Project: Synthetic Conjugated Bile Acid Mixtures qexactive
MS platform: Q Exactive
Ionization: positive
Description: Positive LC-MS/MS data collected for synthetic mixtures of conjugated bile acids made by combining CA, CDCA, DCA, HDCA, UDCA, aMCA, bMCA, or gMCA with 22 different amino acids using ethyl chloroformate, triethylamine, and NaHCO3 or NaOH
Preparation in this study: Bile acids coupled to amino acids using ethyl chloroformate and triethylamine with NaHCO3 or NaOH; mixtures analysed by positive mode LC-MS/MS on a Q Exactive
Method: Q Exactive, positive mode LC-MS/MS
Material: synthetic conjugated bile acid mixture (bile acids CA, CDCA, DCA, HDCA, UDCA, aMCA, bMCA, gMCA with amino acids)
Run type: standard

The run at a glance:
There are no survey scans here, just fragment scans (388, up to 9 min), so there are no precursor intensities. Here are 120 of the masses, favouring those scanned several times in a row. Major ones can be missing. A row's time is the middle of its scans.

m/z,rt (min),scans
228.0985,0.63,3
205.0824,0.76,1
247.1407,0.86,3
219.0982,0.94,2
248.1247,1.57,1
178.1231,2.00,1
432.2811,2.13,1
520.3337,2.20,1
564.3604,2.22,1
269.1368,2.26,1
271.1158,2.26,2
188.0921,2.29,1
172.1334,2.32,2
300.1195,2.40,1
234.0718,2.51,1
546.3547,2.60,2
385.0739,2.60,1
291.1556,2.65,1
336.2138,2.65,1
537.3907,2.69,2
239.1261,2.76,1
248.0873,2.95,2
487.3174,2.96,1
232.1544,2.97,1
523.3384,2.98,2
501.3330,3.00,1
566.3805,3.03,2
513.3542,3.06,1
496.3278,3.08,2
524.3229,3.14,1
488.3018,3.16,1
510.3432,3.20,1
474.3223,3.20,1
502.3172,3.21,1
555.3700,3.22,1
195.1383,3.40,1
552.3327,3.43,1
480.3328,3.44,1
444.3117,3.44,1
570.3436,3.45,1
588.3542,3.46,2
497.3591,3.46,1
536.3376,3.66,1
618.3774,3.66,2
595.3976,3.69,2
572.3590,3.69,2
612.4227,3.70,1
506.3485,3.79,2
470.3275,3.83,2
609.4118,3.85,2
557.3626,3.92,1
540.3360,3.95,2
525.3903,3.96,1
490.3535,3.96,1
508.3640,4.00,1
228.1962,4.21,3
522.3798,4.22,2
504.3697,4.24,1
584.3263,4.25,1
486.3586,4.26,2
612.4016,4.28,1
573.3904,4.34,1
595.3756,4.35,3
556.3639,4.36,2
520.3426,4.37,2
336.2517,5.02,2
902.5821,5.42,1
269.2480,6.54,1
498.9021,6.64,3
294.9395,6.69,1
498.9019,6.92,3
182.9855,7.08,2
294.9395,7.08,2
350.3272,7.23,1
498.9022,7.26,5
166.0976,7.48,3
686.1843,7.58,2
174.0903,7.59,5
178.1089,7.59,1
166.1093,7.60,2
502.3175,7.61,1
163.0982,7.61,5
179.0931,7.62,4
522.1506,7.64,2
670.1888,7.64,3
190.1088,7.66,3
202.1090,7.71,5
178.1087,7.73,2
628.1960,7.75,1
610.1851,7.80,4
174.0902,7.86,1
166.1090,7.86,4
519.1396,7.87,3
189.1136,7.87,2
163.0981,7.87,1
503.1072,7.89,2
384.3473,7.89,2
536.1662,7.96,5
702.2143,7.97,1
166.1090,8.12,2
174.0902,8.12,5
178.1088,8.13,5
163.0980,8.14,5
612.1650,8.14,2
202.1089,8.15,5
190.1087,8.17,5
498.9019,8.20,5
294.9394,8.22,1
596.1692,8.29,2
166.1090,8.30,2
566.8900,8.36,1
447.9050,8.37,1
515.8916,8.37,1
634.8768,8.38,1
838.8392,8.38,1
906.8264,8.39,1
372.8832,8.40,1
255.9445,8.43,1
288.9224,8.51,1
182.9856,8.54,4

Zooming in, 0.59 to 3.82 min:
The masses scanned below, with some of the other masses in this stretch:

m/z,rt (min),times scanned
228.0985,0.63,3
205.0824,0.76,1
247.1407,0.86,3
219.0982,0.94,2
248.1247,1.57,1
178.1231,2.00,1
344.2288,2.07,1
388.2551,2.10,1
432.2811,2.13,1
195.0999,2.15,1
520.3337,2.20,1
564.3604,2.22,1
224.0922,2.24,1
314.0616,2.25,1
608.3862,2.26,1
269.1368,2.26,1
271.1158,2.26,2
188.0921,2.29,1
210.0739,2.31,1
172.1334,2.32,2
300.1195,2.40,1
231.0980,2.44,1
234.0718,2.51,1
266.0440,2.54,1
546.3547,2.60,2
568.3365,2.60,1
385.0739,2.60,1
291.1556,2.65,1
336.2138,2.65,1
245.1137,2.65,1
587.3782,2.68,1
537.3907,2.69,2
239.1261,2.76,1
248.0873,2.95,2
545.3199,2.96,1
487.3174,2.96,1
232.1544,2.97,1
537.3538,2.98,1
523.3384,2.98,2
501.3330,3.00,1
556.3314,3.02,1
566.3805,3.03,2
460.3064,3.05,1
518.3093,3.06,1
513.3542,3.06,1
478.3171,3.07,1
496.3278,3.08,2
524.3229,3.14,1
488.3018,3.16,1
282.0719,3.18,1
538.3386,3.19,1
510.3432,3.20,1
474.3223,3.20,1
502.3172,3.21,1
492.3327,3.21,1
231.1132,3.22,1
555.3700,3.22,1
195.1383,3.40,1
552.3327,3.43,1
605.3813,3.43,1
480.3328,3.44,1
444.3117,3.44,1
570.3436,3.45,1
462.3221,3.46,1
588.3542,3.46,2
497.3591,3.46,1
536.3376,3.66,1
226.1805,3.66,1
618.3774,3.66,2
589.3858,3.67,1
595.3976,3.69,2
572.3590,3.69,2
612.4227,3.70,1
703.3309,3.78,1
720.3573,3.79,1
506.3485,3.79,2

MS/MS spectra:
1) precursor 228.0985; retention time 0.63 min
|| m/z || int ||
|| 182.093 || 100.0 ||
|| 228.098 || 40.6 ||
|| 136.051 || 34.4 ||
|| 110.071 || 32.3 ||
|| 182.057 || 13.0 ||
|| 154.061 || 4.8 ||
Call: C9H14N3O4+; most likely C9H13N3O4 as [M+H]+. No structure assigned. Likely class: Carboxylic acids and derivatives.
Peaks: 228.098 C9H14N3O4+ (precursor) | 182.093 C8H12N3O2+ (CH2O2 lost) | 154.061 C6H8N3O2+ (C3H6O2 lost) | 136.051 C6H6N3O+ (C3H8O3 lost) | 110.071 C5H8N3+
Candidates for C9H13N3O4 [M+H]+, with the chance of each: 3-hydroxypropionyl histidine, O=C(CCO)NC(Cc1cnc[nH]1)C(=O)O, p=0.05 | CC(O)C(=O)NC(Cc1cnc[nH]1)C(=O)O (in silico), p=0.04 | 2-(ethoxycarbonylamino)-3-(1H-imidazol-5-yl)propanoic acid, CCOC(=O)NC(Cc1cnc[nH]1)C(=O)O, p=0.04 | something else, p=0.87

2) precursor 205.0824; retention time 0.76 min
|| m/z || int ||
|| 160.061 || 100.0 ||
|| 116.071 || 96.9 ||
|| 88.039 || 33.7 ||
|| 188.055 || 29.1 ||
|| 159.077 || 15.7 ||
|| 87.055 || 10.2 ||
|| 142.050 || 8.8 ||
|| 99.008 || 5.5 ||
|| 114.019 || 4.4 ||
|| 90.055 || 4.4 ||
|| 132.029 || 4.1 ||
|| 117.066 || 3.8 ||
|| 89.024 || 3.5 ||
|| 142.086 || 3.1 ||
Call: C7H13N2O5+; most likely C7H12N2O5 as [M+H]+. No structure assigned. Likely class: Carboxylic acids and derivatives.
Peaks: 188.055 C7H10NO5+ (NH3 lost) | 160.061 C6H10NO4+ (CH3NO lost) | 159.077 C6H11N2O3+ (CH2O2 lost) | 142.050 C6H8NO3+ (CH5NO2 lost) | 132.029 C4H6NO4+ (C3H7NO lost) | 116.071 C5H10NO2+ (C2H3NO3 lost) | 114.019 C4H4NO3+ (C3H9NO2 lost) | 99.008 C4H3O3+ | 90.055 C3H8NO2+ | 88.039 C3H6NO2+ | 87.055 C3H7N2O+
Candidates for C7H12N2O5 [M+H]+, with the chance of each: CC(O)C(=O)NC(CC(N)=O)C(=O)O (in silico), p=0.15 | EOC-Asn, CCOC(=O)NC(CC(N)=O)C(=O)O, p=0.05 | something else, p=0.80

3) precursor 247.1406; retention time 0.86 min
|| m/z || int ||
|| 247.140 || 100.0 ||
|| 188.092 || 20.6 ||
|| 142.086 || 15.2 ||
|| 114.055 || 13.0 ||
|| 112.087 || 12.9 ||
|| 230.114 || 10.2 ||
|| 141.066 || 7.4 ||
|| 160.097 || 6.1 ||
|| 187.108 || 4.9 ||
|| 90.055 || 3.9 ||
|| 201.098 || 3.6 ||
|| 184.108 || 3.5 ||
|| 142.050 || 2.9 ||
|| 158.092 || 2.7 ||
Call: C9H19N4O4+; most likely C9H18N4O4 as [M+H]+. No structure assigned. Likely class: Carboxylic acids and derivatives.
Peaks: 247.140 C9H19N4O4+ (precursor) | 230.114 C9H16N3O4+ (NH3 lost) | 201.098 C7H13N4O3+ (C2H6O lost) | 188.092 C8H14NO4+ (CH5N3 lost) | 187.108 C8H15N2O3+ (CH4N2O lost) | 184.108 C8H14N3O2+ (CH5NO2 lost) | 160.097 C7H14NO3+ (C2H5N3O lost) | 158.092 C6H12N3O2+ (C3H7NO2 lost) | 142.086 C7H12NO2+ | 142.050 C6H8NO3+ | 141.066 C6H9N2O2+ | 114.055 C5H8NO2+ | 112.087 C5H10N3+ | 90.055 C3H8NO2+
Candidates for C9H18N4O4 [M+H]+, with the chance of each: CCOC(=O)NC(CCCN=C(N)N)C(=O)O, p=0.11 | CC(O)C(=O)NC(CCCNC(=N)N)C(=O)O (in silico), p=0.04 | 3-hydroxypropionyl arginine, N=C(NCCCC(N)C(=O)O)NC(=O)CCO, p=0.04 | something else, p=0.81

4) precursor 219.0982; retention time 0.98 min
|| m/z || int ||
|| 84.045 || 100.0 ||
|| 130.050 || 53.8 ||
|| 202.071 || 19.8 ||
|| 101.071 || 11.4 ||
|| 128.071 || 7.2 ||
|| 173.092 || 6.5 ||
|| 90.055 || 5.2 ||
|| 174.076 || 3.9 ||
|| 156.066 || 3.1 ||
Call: C8H15N2O5+; most likely C8H14N2O5 as [M+H]+. No structure assigned. Likely class: Carboxylic acids and derivatives.
Peaks: 202.071 C8H12NO5+ (NH3 lost) | 173.092 C7H13N2O3+ (CH2O2 lost) | 130.050 C5H8NO3+ (C3H7NO2 lost) | 128.071 C6H10NO2+ (C2H5NO3 lost) | 101.071 C4H9N2O+ | 90.055 C3H8NO2+ | 84.045 C4H6NO+
Candidates for C8H14N2O5 [M+H]+, with the chance of each: N-lactoylglutamine, CC(O)C(=O)NC(CCC(N)=O)C(=O)O, p=0.06 | 5-amino-2-[[(1R)-1-carboxyethyl]amino]-5-oxopentanoic acid, CC(NC(CCC(N)=O)C(=O)O)C(=O)O, p=0.04 | something else, p=0.90

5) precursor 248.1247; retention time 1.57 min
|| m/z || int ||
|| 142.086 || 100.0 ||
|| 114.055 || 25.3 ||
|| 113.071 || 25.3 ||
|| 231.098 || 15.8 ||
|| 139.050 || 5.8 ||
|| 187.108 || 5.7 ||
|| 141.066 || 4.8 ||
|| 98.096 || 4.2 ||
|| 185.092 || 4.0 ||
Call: C9H18N3O5+; most likely C9H17N3O5 as [M+H]+. No structure assigned. Likely class: Carboxylic acids and derivatives.
Peaks: 231.098 C9H15N2O5+ (NH3 lost) | 187.108 C8H15N2O3+ (CH3NO2 lost) | 185.092 C8H13N2O3+ (CH5NO2 lost) | 142.086 C7H12NO2+ | 141.066 C6H9N2O2+ | 139.050 C6H7N2O2+ | 114.055 C5H8NO2+ | 113.071 C5H9N2O+ | 98.096 C6H12N+
Candidates for C9H17N3O5 [M+H]+, with the chance of each: CC(NC(CCCNC(N)=O)C(=O)O)C(=O)O, p=0.26 | CCOC(=O)NC(CCCNC(N)=O)C(=O)O (in silico), p=0.11 | CC(O)C(=O)NC(CCCNC(N)=O)C(=O)O (in silico), p=0.03 | something else, p=0.60

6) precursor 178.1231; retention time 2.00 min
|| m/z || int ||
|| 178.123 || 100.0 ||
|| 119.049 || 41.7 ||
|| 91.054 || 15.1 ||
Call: Ion formula C11H16NO+; adduct and structure open.
Peaks: 178.123 C11H16NO+ (precursor) | 119.049 C8H7O+ (C3H9N lost) | 91.054 C7H7+ (C4H9NO lost)
Candidates for C11H16NO [M]+, with the chance of each: trimethyl(phenacyl)azanium, C[N+](C)(C)CC(=O)c1ccccc1, p=0.15 | (2-formylphenyl)methyl-trimethylazanium, C[N+](C)(C)Cc1ccccc1C=O, p=0.05 | something else, p=0.80

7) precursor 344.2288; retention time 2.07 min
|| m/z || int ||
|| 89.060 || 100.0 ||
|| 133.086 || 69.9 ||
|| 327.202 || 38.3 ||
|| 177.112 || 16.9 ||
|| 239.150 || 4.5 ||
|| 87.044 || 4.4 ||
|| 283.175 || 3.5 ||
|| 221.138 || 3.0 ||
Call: Best structure, with high confidence: heptaethylene glycol, OCCOCCOCCOCCOCCOCCOCCO (C14H30O8, [M+NH4]+). Likely class: Organooxygen compounds.
Peaks: 327.202 C14H31O8+ (NH3 lost) | 239.150 C10H23O6+ (*OCCOCCOCCOCCOCCO) | 177.112 C8H17O4+ (*CCOCCOCCOCCO) | 133.086 C6H13O3+ (*CCOCCOCCO) | 89.060 C4H9O2+ (*CCOCCO) | 87.044 C4H7O2+
Candidates for C14H30O8 [M+NH4]+, with the chance of each: heptaethylene glycol, OCCOCCOCCOCCOCCOCCOCCO, p=0.96 | something else, p=0.04

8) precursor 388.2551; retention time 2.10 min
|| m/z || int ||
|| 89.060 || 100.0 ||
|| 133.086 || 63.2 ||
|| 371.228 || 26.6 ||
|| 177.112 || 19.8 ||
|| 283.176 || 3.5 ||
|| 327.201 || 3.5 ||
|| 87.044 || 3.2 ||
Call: Best structure, with high confidence: Octaethylene glycol, OCCOCCOCCOCCOCCOCCOCCOCCO (C16H34O9, [M+NH4]+). Likely class: Organooxygen compounds.
Peaks: 371.228 C16H35O9+ (NH3 lost) | 177.112 C8H17O4+ (*CCOCCOCCOCCO) | 133.086 C6H13O3+ (*CCOCCOCCO) | 89.060 C4H9O2+ (*CCOCCO)
Candidates for C16H34O9 [M+NH4]+, with the chance of each: Octaethylene glycol, OCCOCCOCCOCCOCCOCCOCCOCCO, p=0.91 | something else, p=0.09

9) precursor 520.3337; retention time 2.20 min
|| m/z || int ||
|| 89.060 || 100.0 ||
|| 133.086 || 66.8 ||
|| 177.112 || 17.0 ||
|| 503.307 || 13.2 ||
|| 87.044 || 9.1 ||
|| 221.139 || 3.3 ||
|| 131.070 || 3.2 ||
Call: undecaethylene glycol, C22H46O12, [M+NH4]+, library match (level 2). SMILES OCCOCCOCCOCCOCCOCCOCCOCCOCCOCCOCCO. Class: Organooxygen compounds.
Peaks: 503.307 C22H47O12+ (NH3 lost) | 221.139 C10H21O5+ (*CCOCCOCCOCCOCCO) | 177.112 C8H17O4+ (*CCOCCOCCOCCO) | 133.086 C6H13O3+ (*CCOCCOCCO) | 131.070 C6H11O3+ | 89.060 C4H9O2+ (*CCOCCO) | 87.044 C4H7O2+

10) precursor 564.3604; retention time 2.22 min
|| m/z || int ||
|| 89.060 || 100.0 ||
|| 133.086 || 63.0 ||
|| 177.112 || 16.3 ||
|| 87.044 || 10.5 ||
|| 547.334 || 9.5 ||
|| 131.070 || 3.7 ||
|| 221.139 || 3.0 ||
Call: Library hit: dodecaethylene glycol; C24H50O13; [M+NH4]+; OCCOCCOCCOCCOCCOCCOCCOCCOCCOCCOCCOCCO. (Organic oxygen compounds > Organooxygen compounds).
Peaks: 547.334 C24H51O13+ (NH3 lost) | 221.139 C10H21O5+ (*CCOCCOCCOCCOCCO) | 177.112 C8H17O4+ (*CCOCCOCCOCCO) | 133.086 C6H13O3+ (*CCOCCOCCO) | 131.070 C6H11O3+ | 89.060 C4H9O2+ (*CCOCCO) | 87.044 C4H7O2+

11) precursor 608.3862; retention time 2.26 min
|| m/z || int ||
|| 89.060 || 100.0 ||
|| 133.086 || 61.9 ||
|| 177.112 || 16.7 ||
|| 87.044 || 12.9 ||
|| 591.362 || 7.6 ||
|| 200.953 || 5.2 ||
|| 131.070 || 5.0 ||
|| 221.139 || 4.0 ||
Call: Formula C26H54O14, ion [M+NH4]+. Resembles HO-PEG13-OH (OCCOCCOCCOCCOCCOCCOCCOCCOCCOCCOCCOCCOCCO) but not peak for peak; possibly an isomer.
Peaks: 221.139 C10H21O5+ | 177.112 C8H17O4+ | 133.086 C6H13O3+ | 89.060 C4H9O2+ | 87.044 C4H7O2+

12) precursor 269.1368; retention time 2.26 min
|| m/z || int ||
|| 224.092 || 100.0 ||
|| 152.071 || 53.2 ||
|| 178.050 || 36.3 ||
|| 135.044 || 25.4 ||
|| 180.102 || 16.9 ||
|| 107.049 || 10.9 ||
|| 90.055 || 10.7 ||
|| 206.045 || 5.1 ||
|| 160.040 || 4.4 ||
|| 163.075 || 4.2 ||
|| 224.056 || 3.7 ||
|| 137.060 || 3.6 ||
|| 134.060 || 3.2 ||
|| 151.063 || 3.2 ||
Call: Low-mass fragments fit 107.049 C7H7O+, 90.055 C3H8NO2+. Formula: undetermined. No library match.

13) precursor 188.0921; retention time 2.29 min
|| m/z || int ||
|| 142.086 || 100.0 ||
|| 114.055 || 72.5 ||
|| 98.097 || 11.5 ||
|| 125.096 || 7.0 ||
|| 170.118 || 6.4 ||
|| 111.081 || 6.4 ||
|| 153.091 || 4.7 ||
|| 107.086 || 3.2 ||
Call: C8H14NO4+; most likely C8H13NO4 as [M+H]+. No structure assigned.
Peaks: 142.086 C7H12NO2+ (CH2O2 lost) | 114.055 C5H8NO2+ (C3H6O2 lost) | 111.081 C7H11O+ (CH3NO3 lost) | 98.097 C6H12N+ (C2H2O4 lost)

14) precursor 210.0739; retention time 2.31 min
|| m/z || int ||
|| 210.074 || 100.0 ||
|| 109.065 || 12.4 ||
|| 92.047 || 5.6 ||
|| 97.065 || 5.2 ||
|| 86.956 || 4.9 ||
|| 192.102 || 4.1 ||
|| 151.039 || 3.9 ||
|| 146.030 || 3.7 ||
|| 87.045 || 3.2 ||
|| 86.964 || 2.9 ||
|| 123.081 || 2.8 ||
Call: Elutes with scan 13, and together they fit one molecule, C8H13NO4, as [M+H]+ there and [M+Na]+ here. That would make the ion C8H13NNaO4+.
Peaks: 210.074 C8H13NNaO4+ (precursor) | 151.039 C8H7O3+ | 123.081 C8H11O+ (H2NNaO3 lost) | 109.065 C7H9O+ | 97.065 C6H9O+ | 92.047 C4H7NNa+ | 87.045 C4H7O2+

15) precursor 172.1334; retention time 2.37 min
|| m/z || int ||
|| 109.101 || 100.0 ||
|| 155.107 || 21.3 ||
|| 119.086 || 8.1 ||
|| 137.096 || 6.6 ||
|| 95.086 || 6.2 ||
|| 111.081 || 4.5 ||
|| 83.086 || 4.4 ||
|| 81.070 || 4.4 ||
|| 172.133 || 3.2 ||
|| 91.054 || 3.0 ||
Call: C9H18NO2+; most likely C9H14O2 as [M+NH4]+. No structure assigned.
Peaks: 172.133 C9H18NO2+ (precursor) | 155.107 C9H15O2+ (NH3 lost) | 137.096 C9H13O+ (H2O + NH3 lost) | 119.086 C9H11+ (2 H2O + NH3 lost) | 111.081 C7H11O+ (C2H7NO lost) | 109.101 C8H13+ (CH5NO2 lost) | 95.086 C7H11+ (C2H7NO2 lost) | 83.086 C6H11+ (C3H7NO2 lost) | 81.070 C6H9+ (C3H9NO2 lost)

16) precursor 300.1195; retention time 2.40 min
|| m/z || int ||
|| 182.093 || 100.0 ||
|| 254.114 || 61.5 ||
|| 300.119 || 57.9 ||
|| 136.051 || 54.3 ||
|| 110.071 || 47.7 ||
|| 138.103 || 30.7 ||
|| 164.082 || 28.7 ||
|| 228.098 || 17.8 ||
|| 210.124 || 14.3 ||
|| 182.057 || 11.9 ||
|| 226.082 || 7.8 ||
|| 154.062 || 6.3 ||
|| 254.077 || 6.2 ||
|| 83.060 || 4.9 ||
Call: C12H18N3O6+; most likely C12H17N3O6 as [M+H]+. No structure assigned. Likely class: Carboxylic acids and derivatives.
Peaks: 300.119 C12H18N3O6+ (precursor) | 254.114 C11H16N3O4+ (CH2O2 lost) | 254.077 C10H12N3O5+ (C2H6O lost) | 228.098 C9H14N3O4+ (C3H4O2 lost) | 226.082 C9H12N3O4+ (C3H6O2 lost) | 210.124 C10H16N3O2+ (C2H2O4 lost) | 182.093 C8H12N3O2+ | 182.057 C9H10O4+• | 164.082 C8H10N3O+ | 154.062 C6H8N3O2+ | 138.103 C7H12N3+ | 136.051 C6H6N3O+ | 110.071 C5H8N3+ | 83.060 C4H7N2+

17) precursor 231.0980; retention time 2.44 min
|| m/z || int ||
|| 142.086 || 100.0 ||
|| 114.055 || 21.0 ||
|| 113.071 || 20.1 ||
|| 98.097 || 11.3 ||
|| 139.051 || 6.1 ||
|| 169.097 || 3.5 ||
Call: Ion formula C9H15N2O5+; adduct and structure open. Likely class: Carboxylic acids and derivatives.
Peaks: 142.086 C7H12NO2+ (C2H3NO3 lost) | 139.051 C6H7N2O2+ (C3H8O3 lost) | 114.055 C5H8NO2+ | 113.071 C5H9N2O+ | 98.097 C6H12N+

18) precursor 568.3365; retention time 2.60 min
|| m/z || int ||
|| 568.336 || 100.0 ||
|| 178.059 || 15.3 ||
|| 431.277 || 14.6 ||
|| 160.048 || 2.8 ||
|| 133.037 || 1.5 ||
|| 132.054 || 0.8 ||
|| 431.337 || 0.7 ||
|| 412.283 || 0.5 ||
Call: Likely His-CA, CC(CCC(=O)NC(Cc1cnc[nH]1)C(=O)O)C1CCC2C3C(O)CC4CC(O)CCC4(C)C3CC(O)C12C or a close isomer (C30H47N3O6, [M+Na]+). Likely class: Steroids and steroid derivatives.
Peaks: 568.336 C30H47N3NaO6+ (precursor) | 431.277 C24H40NaO5+ | 178.059 C6H9N3NaO2+ | 160.048 C6H7N3NaO+ | 133.037 C5H6N2NaO+ | 132.054 C5H7N3Na+
Candidates for C30H47N3O6 [M+Na]+, with the chance of each: His-CA, CC(CCC(=O)NC(Cc1cnc[nH]1)C(=O)O)C1CCC2C3C(O)CC4CC(O)CCC4(C)C3CC(O)C12C, p=0.09 | CC(CCC(=O)NC(Cc1c[nH]cn1)C(=O)O)C1C(O)CC2C3C(O)CC4CC(O)CCC4(C)C3CCC21C (in silico), p=0.03 | something else, p=0.88

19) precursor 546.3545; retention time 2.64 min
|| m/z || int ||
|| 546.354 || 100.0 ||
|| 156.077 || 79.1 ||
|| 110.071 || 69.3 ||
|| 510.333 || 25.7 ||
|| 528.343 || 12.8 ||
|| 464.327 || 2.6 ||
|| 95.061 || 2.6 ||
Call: Elutes with scan 18, and together they fit one molecule, C30H47N3O6, as [M+Na]+ there and [M+H]+ here. So this ion is probably C30H48N3O6+.
Peaks: 546.354 C30H48N3O6+ (precursor) | 528.343 C30H46N3O5+ (H2O lost) | 510.333 C30H44N3O4+ (2 H2O lost) | 156.077 C6H10N3O2+ | 110.071 C5H8N3+
Candidates for C30H47N3O6 [M+H]+, with the chance of each: His-CA, CC(CCC(=O)NC(Cc1cnc[nH]1)C(=O)O)C1CCC2C3C(O)CC4CC(O)CCC4(C)C3CC(O)C12C, p=0.14 | His-bMCA, CC(CCC(=O)NC(Cc1cnc[nH]1)C(=O)O)C1CCC2C3C(O)C(O)C4CC(O)CCC4(C)C3CCC12C (in silico), p=0.08 | something else, p=0.78

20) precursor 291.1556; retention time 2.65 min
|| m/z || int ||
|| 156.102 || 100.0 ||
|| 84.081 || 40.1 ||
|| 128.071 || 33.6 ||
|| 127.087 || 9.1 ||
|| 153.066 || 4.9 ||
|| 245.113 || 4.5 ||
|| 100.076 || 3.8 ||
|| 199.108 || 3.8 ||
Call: Ion formula C12H23N2O6+; adduct and structure open. Likely class: Carboxylic acids and derivatives.
Peaks: 245.113 C10H17N2O5+ (C2H6O lost) | 156.102 C8H14NO2+ | 153.066 C7H9N2O2+ | 128.071 C6H10NO2+ | 127.087 C6H11N2O+ | 84.081 C5H10N+

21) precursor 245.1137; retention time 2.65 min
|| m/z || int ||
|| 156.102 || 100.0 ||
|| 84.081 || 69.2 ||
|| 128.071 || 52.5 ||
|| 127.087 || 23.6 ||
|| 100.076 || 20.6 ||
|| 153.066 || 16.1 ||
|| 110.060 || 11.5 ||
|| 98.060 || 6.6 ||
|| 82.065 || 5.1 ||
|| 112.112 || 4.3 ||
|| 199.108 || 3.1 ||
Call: Ion formula C10H17N2O5+; adduct and structure open. Likely class: Carboxylic acids and derivatives.
Peaks: 156.102 C8H14NO2+ (C2H3NO3 lost) | 153.066 C7H9N2O2+ (C3H8O3 lost) | 128.071 C6H10NO2+ | 127.087 C6H11N2O+ | 112.112 C7H14N+ | 110.060 C6H8NO+ | 100.076 C5H10NO+ | 98.060 C5H8NO+ | 84.081 C5H10N+ | 82.065 C5H8N+

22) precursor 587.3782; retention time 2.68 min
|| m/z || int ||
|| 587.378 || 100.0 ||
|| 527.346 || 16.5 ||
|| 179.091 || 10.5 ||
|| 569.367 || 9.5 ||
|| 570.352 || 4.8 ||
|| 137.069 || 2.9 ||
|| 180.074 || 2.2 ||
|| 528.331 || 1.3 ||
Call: C30H52N4NaO6+; most likely C30H52N4O6 as [M+Na]+. No structure assigned. Likely class: Steroids and steroid derivatives.
Peaks: 587.378 C30H52N4NaO6+ (precursor) | 570.352 C30H49N3NaO6+ (NH3 lost) | 569.367 C30H50N4NaO5+ (H2O lost) | 528.331 C29H47NNaO6+ (CH5N3 lost) | 527.346 C29H48N2NaO5+ (CH4N2O lost) | 180.074 C6H11N3NaO2+ | 179.091 C6H12N4NaO+ | 137.069 C5H10N2NaO+

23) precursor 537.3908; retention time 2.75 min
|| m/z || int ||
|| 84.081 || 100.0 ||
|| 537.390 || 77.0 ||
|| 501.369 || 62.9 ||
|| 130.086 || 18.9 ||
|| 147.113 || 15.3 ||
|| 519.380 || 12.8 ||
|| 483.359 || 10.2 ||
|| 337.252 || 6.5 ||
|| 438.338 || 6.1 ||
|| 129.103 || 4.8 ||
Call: C30H53N2O6+; most likely C30H52N2O6 as [M+H]+. No structure assigned. Likely class: Steroids and steroid derivatives.
Peaks: 537.390 C30H53N2O6+ (precursor) | 519.380 C30H51N2O5+ (H2O lost) | 501.369 C30H49N2O4+ (2 H2O lost) | 483.359 C30H47N2O3+ (3 H2O lost) | 438.338 C29H44NO2+ | 147.113 C6H15N2O2+ | 130.086 C6H12NO2+ | 129.103 C6H13N2O+ | 84.081 C5H10N+

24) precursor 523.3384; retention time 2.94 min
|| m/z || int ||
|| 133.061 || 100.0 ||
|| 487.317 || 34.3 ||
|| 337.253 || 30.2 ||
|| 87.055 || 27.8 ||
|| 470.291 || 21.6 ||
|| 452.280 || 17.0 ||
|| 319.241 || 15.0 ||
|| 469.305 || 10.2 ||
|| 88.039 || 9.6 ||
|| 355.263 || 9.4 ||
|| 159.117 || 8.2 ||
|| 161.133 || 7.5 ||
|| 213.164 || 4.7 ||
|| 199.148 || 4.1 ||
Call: C28H47N2O7+; most likely C28H46N2O7 as [M+H]+. No structure assigned. Likely class: Steroids and steroid derivatives.
Peaks: 487.317 C28H43N2O5+ (2 H2O lost) | 470.291 C28H40NO5+ (2 H2O + NH3 lost) | 469.305 C25H43NO7+• | 452.280 C28H38NO4+ | 355.263 C24H35O2+ | 213.164 C16H21+ | 199.148 C15H19+ | 161.133 C12H17+ | 159.117 C12H15+ | 133.061 C4H9N2O3+ | 88.039 C3H6NO2+ | 87.055 C3H7N2O+

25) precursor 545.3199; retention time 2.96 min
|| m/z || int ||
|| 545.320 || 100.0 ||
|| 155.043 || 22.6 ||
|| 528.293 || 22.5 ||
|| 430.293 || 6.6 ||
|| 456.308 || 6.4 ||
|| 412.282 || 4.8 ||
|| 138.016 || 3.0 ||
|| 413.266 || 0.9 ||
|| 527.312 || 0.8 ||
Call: Appears at about the same time as scan 24, and together they fit one molecule, C28H46N2O7, as [M+H]+ there and [M+Na]+ here. So this ion is probably C28H46N2NaO7+.
Peaks: 545.320 C28H46N2NaO7+ (precursor) | 528.293 C28H43NNaO7+ (NH3 lost) | 456.308 C26H43NNaO4+ (C2H3NO3 lost) | 430.293 C24H41NNaO4+ | 412.282 C24H39NNaO3+ | 155.043 C4H8N2NaO3+ | 138.016 C4H5NNaO3+

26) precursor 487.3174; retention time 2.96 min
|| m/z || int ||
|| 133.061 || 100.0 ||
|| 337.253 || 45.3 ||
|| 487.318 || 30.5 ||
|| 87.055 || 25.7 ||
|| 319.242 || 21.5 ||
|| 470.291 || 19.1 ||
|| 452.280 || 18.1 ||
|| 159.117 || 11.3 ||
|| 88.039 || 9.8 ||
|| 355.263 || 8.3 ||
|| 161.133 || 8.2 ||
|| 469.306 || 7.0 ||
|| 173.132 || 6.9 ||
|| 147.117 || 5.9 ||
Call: Appears at about the same time as scan 24, and the two masses fit one molecule, C28H46N2O7, as [M+H]+ there and [M+H-2H2O]+ here. That would make the ion C28H43N2O5+.
Peaks: 487.318 C28H43N2O5+ (precursor) | 470.291 C28H40NO5+ (NH3 lost) | 469.306 C28H41N2O4+ (H2O lost) | 452.280 C28H38NO4+ (H2O + NH3 lost) | 355.263 C24H35O2+ | 337.253 C24H33O+ | 319.242 C24H31+ | 173.132 C13H17+ | 161.133 C12H17+ | 159.117 C12H15+ | 147.117 C11H15+ | 133.061 C4H9N2O3+ | 88.039 C3H6NO2+ | 87.055 C3H7N2O+

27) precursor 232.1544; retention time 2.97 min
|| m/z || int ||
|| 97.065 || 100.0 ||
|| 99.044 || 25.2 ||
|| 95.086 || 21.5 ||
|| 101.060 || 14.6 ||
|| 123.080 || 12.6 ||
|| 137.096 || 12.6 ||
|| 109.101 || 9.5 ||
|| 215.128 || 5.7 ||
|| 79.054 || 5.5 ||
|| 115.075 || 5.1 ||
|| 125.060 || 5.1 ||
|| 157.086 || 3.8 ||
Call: Ion formula C11H22NO4+; adduct and structure open.
Peaks: 215.128 C11H19O4+ (NH3 lost) | 137.096 C9H13O+ | 125.060 C7H9O2+ | 123.080 C8H11O+ | 115.075 C6H11O2+ | 109.101 C8H13+ | 101.060 C5H9O2+ | 99.044 C5H7O2+ | 97.065 C6H9O+ | 95.086 C7H11+ | 79.054 C6H7+

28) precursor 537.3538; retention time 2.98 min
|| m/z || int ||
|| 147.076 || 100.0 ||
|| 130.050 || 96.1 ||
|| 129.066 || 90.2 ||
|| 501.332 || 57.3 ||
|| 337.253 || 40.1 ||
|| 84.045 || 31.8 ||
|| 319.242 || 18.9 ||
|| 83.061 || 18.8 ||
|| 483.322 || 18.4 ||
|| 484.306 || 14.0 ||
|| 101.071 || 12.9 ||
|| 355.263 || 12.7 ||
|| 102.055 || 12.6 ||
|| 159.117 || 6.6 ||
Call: C29H49N2O7+; most likely C29H48N2O7 as [M+H]+. No structure assigned. Likely class: Steroids and steroid derivatives.
Peaks: 501.332 C29H45N2O5+ (2 H2O lost) | 484.306 C29H42NO5+ (2 H2O + NH3 lost) | 483.322 C29H43N2O4+ (3 H2O lost) | 355.263 C24H35O2+ | 159.117 C12H15+ | 147.076 C5H11N2O3+ | 130.050 C5H8NO3+ | 129.066 C5H9N2O2+ | 102.055 C4H8NO2+ | 101.071 C4H9N2O+ | 84.045 C4H6NO+ | 83.061 C4H7N2+

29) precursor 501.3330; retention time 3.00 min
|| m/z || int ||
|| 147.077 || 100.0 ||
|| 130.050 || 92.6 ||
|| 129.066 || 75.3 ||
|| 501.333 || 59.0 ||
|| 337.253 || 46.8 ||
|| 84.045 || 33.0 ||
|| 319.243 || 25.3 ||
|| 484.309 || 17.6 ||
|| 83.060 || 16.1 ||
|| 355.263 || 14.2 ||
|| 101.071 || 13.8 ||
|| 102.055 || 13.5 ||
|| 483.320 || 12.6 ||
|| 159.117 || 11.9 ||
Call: Comes out with scan 28, and the two masses fit one molecule, C29H48N2O7, as [M+H]+ there and [M+H-2H2O]+ here. The ion is then C29H45N2O5+.
Peaks: 501.333 C29H45N2O5+ (precursor) | 355.263 C24H35O2+ | 337.253 C24H33O+ | 319.243 C24H31+ | 159.117 C12H15+ | 147.077 C5H11N2O3+ | 130.050 C5H8NO3+ | 129.066 C5H9N2O2+ | 102.055 C4H8NO2+ | 101.071 C4H9N2O+ | 84.045 C4H6NO+ | 83.060 C4H7N2+

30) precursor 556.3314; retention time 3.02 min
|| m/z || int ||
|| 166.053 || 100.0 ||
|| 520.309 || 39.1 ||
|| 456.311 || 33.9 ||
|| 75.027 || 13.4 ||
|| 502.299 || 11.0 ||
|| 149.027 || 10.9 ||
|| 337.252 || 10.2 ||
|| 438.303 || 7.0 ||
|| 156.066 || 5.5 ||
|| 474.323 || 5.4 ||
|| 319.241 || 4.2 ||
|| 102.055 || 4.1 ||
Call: C29H50NO7S+; most likely C29H49NO7S as [M+H]+. No structure assigned. Likely class: Steroids and steroid derivatives.
Peaks: 520.309 C29H46NO5S+ (2 H2O lost) | 502.299 C29H44NO4S+ (3 H2O lost) | 474.323 C28H44NO5+ | 456.311 C28H42NO4+ | 166.053 C5H12NO3S+ | 156.066 C7H10NO3+ | 149.027 C5H9O3S+ | 102.055 C4H8NO2+ | 75.027 C3H7S+
Candidates for C29H49NO7S [M+H]+, with the chance of each: CC(CCC(=O)NC(CCS(C)=O)C(=O)O)C1CCC2C3C(O)C(O)C4CC(O)CCC4(C)C3CCC12C (in silico), p=0.18 | something else, p=0.82

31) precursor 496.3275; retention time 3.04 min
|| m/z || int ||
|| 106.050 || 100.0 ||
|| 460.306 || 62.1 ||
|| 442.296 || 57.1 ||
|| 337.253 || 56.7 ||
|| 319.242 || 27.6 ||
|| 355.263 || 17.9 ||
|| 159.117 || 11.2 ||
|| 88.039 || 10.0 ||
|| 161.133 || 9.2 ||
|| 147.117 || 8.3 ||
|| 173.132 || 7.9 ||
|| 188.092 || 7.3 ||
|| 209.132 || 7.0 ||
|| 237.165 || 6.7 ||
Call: C27H46NO7+; most likely C27H45NO7 as [M+H]+. No structure assigned. Likely class: Steroids and steroid derivatives.
Peaks: 460.306 C27H42NO5+ (2 H2O lost) | 442.296 C27H40NO4+ (3 H2O lost) | 355.263 C24H35O2+ | 337.253 C24H33O+ | 319.242 C24H31+ | 237.165 C18H21+ | 209.132 C16H17+ | 188.092 C8H14NO4+ | 173.132 C13H17+ | 161.133 C12H17+ | 159.117 C12H15+ | 147.117 C11H15+ | 106.050 C3H8NO3+ | 88.039 C3H6NO2+

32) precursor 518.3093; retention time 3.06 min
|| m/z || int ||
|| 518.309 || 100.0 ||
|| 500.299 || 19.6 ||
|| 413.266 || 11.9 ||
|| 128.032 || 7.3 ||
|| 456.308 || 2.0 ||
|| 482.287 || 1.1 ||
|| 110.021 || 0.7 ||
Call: Comes out with scan 31, and the two masses fit one molecule, C27H45NO7, as [M+H]+ there and [M+Na]+ here. Ser-CA, CC(CCC(=O)NC(CO)C(=O)O)C1CCC2C3C(O)CC4CC(O)CCC4(C)C3CC(O)C12C or a close isomer (C27H45NO7, [M+Na]+). Likely class: Steroids and steroid derivatives.
Peaks: 518.309 C27H45NNaO7+ (precursor) | 500.299 C27H43NNaO6+ (H2O lost) | 456.308 C26H43NNaO4+ (CH2O3 lost) | 413.266 C24H38NaO4+ | 128.032 C3H7NNaO3+
Candidates for C27H45NO7 [M+Na]+, with the chance of each: Ser-CA, CC(CCC(=O)NC(CO)C(=O)O)C1CCC2C3C(O)CC4CC(O)CCC4(C)C3CC(O)C12C, p=0.27 | something else, p=0.73

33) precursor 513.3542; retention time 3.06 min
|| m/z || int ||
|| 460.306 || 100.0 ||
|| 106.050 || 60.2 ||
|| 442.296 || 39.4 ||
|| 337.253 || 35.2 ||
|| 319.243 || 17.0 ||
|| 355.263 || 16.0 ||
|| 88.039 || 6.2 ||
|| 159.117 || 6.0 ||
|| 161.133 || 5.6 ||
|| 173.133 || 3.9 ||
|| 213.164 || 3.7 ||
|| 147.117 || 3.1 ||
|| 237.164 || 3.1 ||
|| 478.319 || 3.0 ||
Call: Elutes with scan 32, and together they fit one molecule, C27H45NO7, as [M+Na]+ there and [M+NH4]+ here. Likely Ser-CA, CC(CCC(=O)NC(CO)C(=O)O)C1CCC2C3C(O)CC4CC(O)CCC4(C)C3CC(O)C12C or a close isomer (C27H45NO7, [M+NH4]+). Likely class: Steroids and steroid derivatives.
Peaks: 460.306 C27H42NO5+ (2 H2O + NH3 lost) | 442.296 C27H40NO4+ | 355.263 C24H35O2+ | 337.253 C24H33O+ | 319.243 C24H31+ | 161.133 C12H17+ | 159.117 C12H15+ | 106.050 C3H8NO3+ | 88.039 C3H6NO2+
Candidates for C27H45NO7 [M+NH4]+, with the chance of each: Ser-CA, CC(CCC(=O)NC(CO)C(=O)O)C1CCC2C3C(O)CC4CC(O)CCC4(C)C3CC(O)C12C, p=0.35 | something else, p=0.65

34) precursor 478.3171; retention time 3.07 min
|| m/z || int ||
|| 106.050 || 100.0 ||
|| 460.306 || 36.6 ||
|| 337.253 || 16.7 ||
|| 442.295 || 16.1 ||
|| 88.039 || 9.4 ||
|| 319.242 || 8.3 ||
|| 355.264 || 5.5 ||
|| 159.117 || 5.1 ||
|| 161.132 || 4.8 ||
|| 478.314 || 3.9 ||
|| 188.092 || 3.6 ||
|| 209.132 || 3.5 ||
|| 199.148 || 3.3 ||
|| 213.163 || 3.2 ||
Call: Comes out with scan 31, and together they fit one molecule, C27H45NO7, as [M+H]+ there and [M+H-H2O]+ here. From this scan alone: Tentatively 7-oxoserinolithocholic acid, CC(CCC(=O)NC(CO)C(=O)O)C1CCC2C3C(=O)CC4CC(O)CCC4(C)C3CCC12C or a related isomer (C27H43NO6, [M+H]+). Likely class: Steroids and steroid derivatives.
Peaks: 478.314 C27H44NO6+ (precursor) | 460.306 C27H42NO5+ (H2O lost) | 442.295 C27H40NO4+ (2 H2O lost) | 355.264 C24H35O2+ | 337.253 C24H33O+ | 319.242 C24H31+ | 161.132 C12H17+ | 159.117 C12H15+ | 106.050 C3H8NO3+ | 88.039 C3H6NO2+
Candidates for C27H43NO6 [M+H]+, with the chance of each: 7-oxoserinolithocholic acid, CC(CCC(=O)NC(CO)C(=O)O)C1CCC2C3C(=O)CC4CC(O)CCC4(C)C3CCC12C, p=0.42 | something else, p=0.58

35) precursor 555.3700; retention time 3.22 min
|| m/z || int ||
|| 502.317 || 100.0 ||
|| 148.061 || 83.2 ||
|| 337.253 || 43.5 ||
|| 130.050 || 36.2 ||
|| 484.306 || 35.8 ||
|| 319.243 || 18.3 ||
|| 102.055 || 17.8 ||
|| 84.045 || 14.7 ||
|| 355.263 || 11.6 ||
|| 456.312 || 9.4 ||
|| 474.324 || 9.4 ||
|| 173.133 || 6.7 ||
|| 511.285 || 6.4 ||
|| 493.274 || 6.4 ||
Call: Low-mass fragments fit 148.061 C5H10NO4+, 130.050 C5H8NO3+, 102.055 C4H8NO2+, 84.045 C4H6NO+. Formula: undetermined. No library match.

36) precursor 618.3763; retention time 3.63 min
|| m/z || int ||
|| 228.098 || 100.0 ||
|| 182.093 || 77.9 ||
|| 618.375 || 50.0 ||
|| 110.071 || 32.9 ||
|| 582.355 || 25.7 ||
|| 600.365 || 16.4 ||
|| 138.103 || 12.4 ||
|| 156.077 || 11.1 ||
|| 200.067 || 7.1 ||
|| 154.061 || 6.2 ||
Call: Tentative composition C33H52N3O8+.
Peaks: 618.375 C33H52N3O8+ (precursor) | 600.365 C33H50N3O7+ (H2O lost) | 582.355 C33H48N3O6+ (2 H2O lost) | 228.098 C9H14N3O4+ | 200.067 C7H10N3O4+ | 182.093 C8H12N3O2+ | 156.077 C6H10N3O2+ | 154.061 C6H8N3O2+ | 138.103 C7H12N3+ | 110.071 C5H8N3+

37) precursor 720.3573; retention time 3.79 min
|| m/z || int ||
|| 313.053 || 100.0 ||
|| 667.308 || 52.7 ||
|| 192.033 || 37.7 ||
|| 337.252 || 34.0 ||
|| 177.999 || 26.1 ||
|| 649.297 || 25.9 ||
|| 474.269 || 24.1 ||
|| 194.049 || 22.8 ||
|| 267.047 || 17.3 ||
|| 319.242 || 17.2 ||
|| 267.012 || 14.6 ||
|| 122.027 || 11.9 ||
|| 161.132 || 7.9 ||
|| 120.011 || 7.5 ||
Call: Low-mass fragments fit 161.132 C12H17+. Formula: undetermined. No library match.

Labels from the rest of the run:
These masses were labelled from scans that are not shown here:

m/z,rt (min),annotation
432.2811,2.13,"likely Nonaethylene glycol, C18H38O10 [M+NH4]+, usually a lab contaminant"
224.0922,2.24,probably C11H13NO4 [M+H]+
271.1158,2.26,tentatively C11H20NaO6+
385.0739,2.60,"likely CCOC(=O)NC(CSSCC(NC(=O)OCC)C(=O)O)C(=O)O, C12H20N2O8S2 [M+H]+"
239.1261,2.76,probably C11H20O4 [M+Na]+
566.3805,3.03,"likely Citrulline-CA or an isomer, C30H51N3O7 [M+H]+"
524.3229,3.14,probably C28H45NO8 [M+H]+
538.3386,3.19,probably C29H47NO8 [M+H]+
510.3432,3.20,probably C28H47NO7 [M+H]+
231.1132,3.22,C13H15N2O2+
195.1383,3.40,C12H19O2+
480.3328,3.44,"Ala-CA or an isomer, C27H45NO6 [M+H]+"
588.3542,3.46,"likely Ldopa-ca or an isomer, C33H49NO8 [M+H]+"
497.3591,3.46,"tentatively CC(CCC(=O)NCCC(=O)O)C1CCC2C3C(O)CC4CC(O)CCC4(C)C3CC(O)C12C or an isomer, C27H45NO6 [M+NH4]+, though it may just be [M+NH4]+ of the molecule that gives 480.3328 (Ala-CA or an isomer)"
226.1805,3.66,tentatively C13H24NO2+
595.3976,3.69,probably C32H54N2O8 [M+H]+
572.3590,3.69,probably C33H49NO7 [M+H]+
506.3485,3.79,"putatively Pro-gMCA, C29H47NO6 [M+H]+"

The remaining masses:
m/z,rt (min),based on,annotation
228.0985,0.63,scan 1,probably C9H13N3O4 [M+H]+
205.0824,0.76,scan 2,probably C7H12N2O5 [M+H]+
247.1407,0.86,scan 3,probably C9H18N4O4 [M+H]+
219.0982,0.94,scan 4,probably C8H14N2O5 [M+H]+
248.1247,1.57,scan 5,probably C9H17N3O5 [M+H]+
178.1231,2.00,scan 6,C11H16NO+
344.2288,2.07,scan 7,"heptaethylene glycol, C14H30O8 [M+NH4]+, usually a lab contaminant"
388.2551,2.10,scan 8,"Octaethylene glycol, C16H34O9 [M+NH4]+, usually a lab contaminant"
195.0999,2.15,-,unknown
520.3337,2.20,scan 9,"putatively undecaethylene glycol, C22H46O12 [M+NH4]+, usually a lab contaminant"
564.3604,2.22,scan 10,"putatively dodecaethylene glycol, C24H50O13 [M+NH4]+, usually a lab contaminant"
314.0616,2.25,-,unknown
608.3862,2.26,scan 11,"tentatively HO-PEG13-OH or an isomer, C26H54O14 [M+NH4]+, usually a lab contaminant"
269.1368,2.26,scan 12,unknown
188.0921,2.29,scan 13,probably C8H13NO4 [M+H]+
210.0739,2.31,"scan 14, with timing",probably [M+Na]+ of the molecule that gives 188.0921 (C8H13NO4)
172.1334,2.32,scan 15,probably C9H14O2 [M+NH4]+
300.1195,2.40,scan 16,probably C12H17N3O6 [M+H]+
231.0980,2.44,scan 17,C9H15N2O5+
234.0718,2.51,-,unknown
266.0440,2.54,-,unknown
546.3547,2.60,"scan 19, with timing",probably [M+H]+ of the molecule that gives 568.3365 (likely His-CA or an isomer)
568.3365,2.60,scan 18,"likely His-CA or an isomer, C30H47N3O6 [M+Na]+"
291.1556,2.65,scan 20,C12H23N2O6+
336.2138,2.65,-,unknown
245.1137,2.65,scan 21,C10H17N2O5+
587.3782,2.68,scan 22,probably C30H52N4O6 [M+Na]+
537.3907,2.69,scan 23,probably C30H52N2O6 [M+H]+
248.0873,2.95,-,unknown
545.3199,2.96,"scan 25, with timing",probably [M+Na]+ of the molecule that gives 523.3384 (C28H46N2O7)
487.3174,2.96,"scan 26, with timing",probably [M+H-2H2O]+ of the molecule that gives 523.3384 (C28H46N2O7)
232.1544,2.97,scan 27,C11H22NO4+
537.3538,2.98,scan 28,probably C29H48N2O7 [M+H]+
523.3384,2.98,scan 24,probably C28H46N2O7 [M+H]+
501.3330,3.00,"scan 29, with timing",probably [M+H-2H2O]+ of the molecule that gives 537.3538 (C29H48N2O7)
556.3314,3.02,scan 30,probably C29H49NO7S [M+H]+
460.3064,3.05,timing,probably [M+H-2H2O]+ of the molecule that gives 513.3542 (likely Ser-CA or an isomer)
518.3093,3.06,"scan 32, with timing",probably [M+Na]+ of the molecule that gives 513.3542 (likely Ser-CA or an isomer)
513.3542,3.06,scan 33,"likely Ser-CA or an isomer, C27H45NO7 [M+NH4]+"
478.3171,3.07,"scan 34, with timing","tentatively 7-oxoserinolithocholic acid or an isomer, C27H43NO6 [M+H]+, though it may just be [M+H-H2O]+ of the molecule that gives 513.3542 (likely Ser-CA or an isomer)"
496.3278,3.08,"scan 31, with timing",probably [M+H]+ of the molecule that gives 513.3542 (likely Ser-CA or an isomer)
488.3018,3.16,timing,probably [M+H-2H2O]+ of the molecule that gives 524.3229 (C28H45NO8)
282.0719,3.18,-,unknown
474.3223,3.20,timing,probably [M+H-2H2O]+ of the molecule that gives 510.3432 (C28H47NO7)
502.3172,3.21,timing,probably [M+H-2H2O]+ of the molecule that gives 538.3386 (C29H47NO8)
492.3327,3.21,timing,probably [M+H-H2O]+ of the molecule that gives 510.3432 (C28H47NO7)
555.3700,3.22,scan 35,unknown
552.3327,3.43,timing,probably [M+H-2H2O]+ of the molecule that gives 588.3542 (likely Ldopa-ca or an isomer)
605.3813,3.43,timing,probably [M+NH4]+ of the molecule that gives 588.3542 (likely Ldopa-ca or an isomer)
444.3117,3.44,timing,probably [M+H-2H2O]+ of the molecule that gives 480.3328 (Ala-CA or an isomer)
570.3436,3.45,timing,probably [M+H-H2O]+ of the molecule that gives 588.3542 (likely Ldopa-ca or an isomer)
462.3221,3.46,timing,probably [M+H-H2O]+ of the molecule that gives 480.3328 (Ala-CA or an isomer)
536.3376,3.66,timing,probably [M+H-2H2O]+ of the molecule that gives 572.3590 (C33H49NO7)
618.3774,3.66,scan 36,tentatively C33H52N3O8+
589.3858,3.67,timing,probably [M+NH4]+ of the molecule that gives 572.3590 (C33H49NO7)
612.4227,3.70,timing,probably [M+NH4]+ of the molecule that gives 595.3976 (C32H54N2O8)
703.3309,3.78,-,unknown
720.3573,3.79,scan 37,unknown

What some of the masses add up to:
- At 2.29 min, 2 masses probably come from one molecule, C8H13NO4: 188.0921 [M+H]+ and 210.0739 [M+Na]+.
- At 2.60 min, 2 masses probably come from one molecule, likely His-CA or an isomer (C30H47N3O6): 568.3365 [M+Na]+ and 546.3547 [M+H]+.
- At 2.98 min, 2 masses probably come from one molecule, C29H48N2O7: 537.3538 [M+H]+ and 501.3330 [M+H-2H2O]+.
- At 2.98 min, 3 masses probably come from one molecule, C28H46N2O7: 523.3384 [M+H]+, 545.3199 [M+Na]+ and 487.3174 [M+H-2H2O]+.
- At 3.06 min, 4 masses probably come from one molecule, likely Ser-CA or an isomer (C27H45NO7): 513.3542 [M+NH4]+, 496.3278 [M+H]+, 518.3093 [M+Na]+ and 460.3064 [M+H-2H2O]+.
- At 3.14 min, 2 masses probably come from one molecule, C28H45NO8: 524.3229 [M+H]+ and 488.3018 [M+H-2H2O]+.
- At 3.19 min, 2 masses probably come from one molecule, C29H47NO8: 538.3386 [M+H]+ and 502.3172 [M+H-2H2O]+.
- At 3.20 min, 3 masses probably come from one molecule, C28H47NO7: 510.3432 [M+H]+, 492.3327 [M+H-H2O]+ and 474.3223 [M+H-2H2O]+.
- At 3.44 min, 3 masses probably come from one molecule, Ala-CA or an isomer (C27H45NO6): 480.3328 [M+H]+, 462.3221 [M+H-H2O]+ and 444.3117 [M+H-2H2O]+.
- At 3.46 min, 4 masses probably come from one molecule, likely Ldopa-ca or an isomer (C33H49NO8): 588.3542 [M+H]+, 605.3813 [M+NH4]+, 570.3436 [M+H-H2O]+ and 552.3327 [M+H-2H2O]+.
- At 3.69 min, 2 masses probably come from one molecule, C32H54N2O8: 595.3976 [M+H]+ and 612.4227 [M+NH4]+.
- At 3.69 min, 3 masses probably come from one molecule, C33H49NO7: 572.3590 [M+H]+, 589.3858 [M+NH4]+ and 536.3376 [M+H-2H2O]+.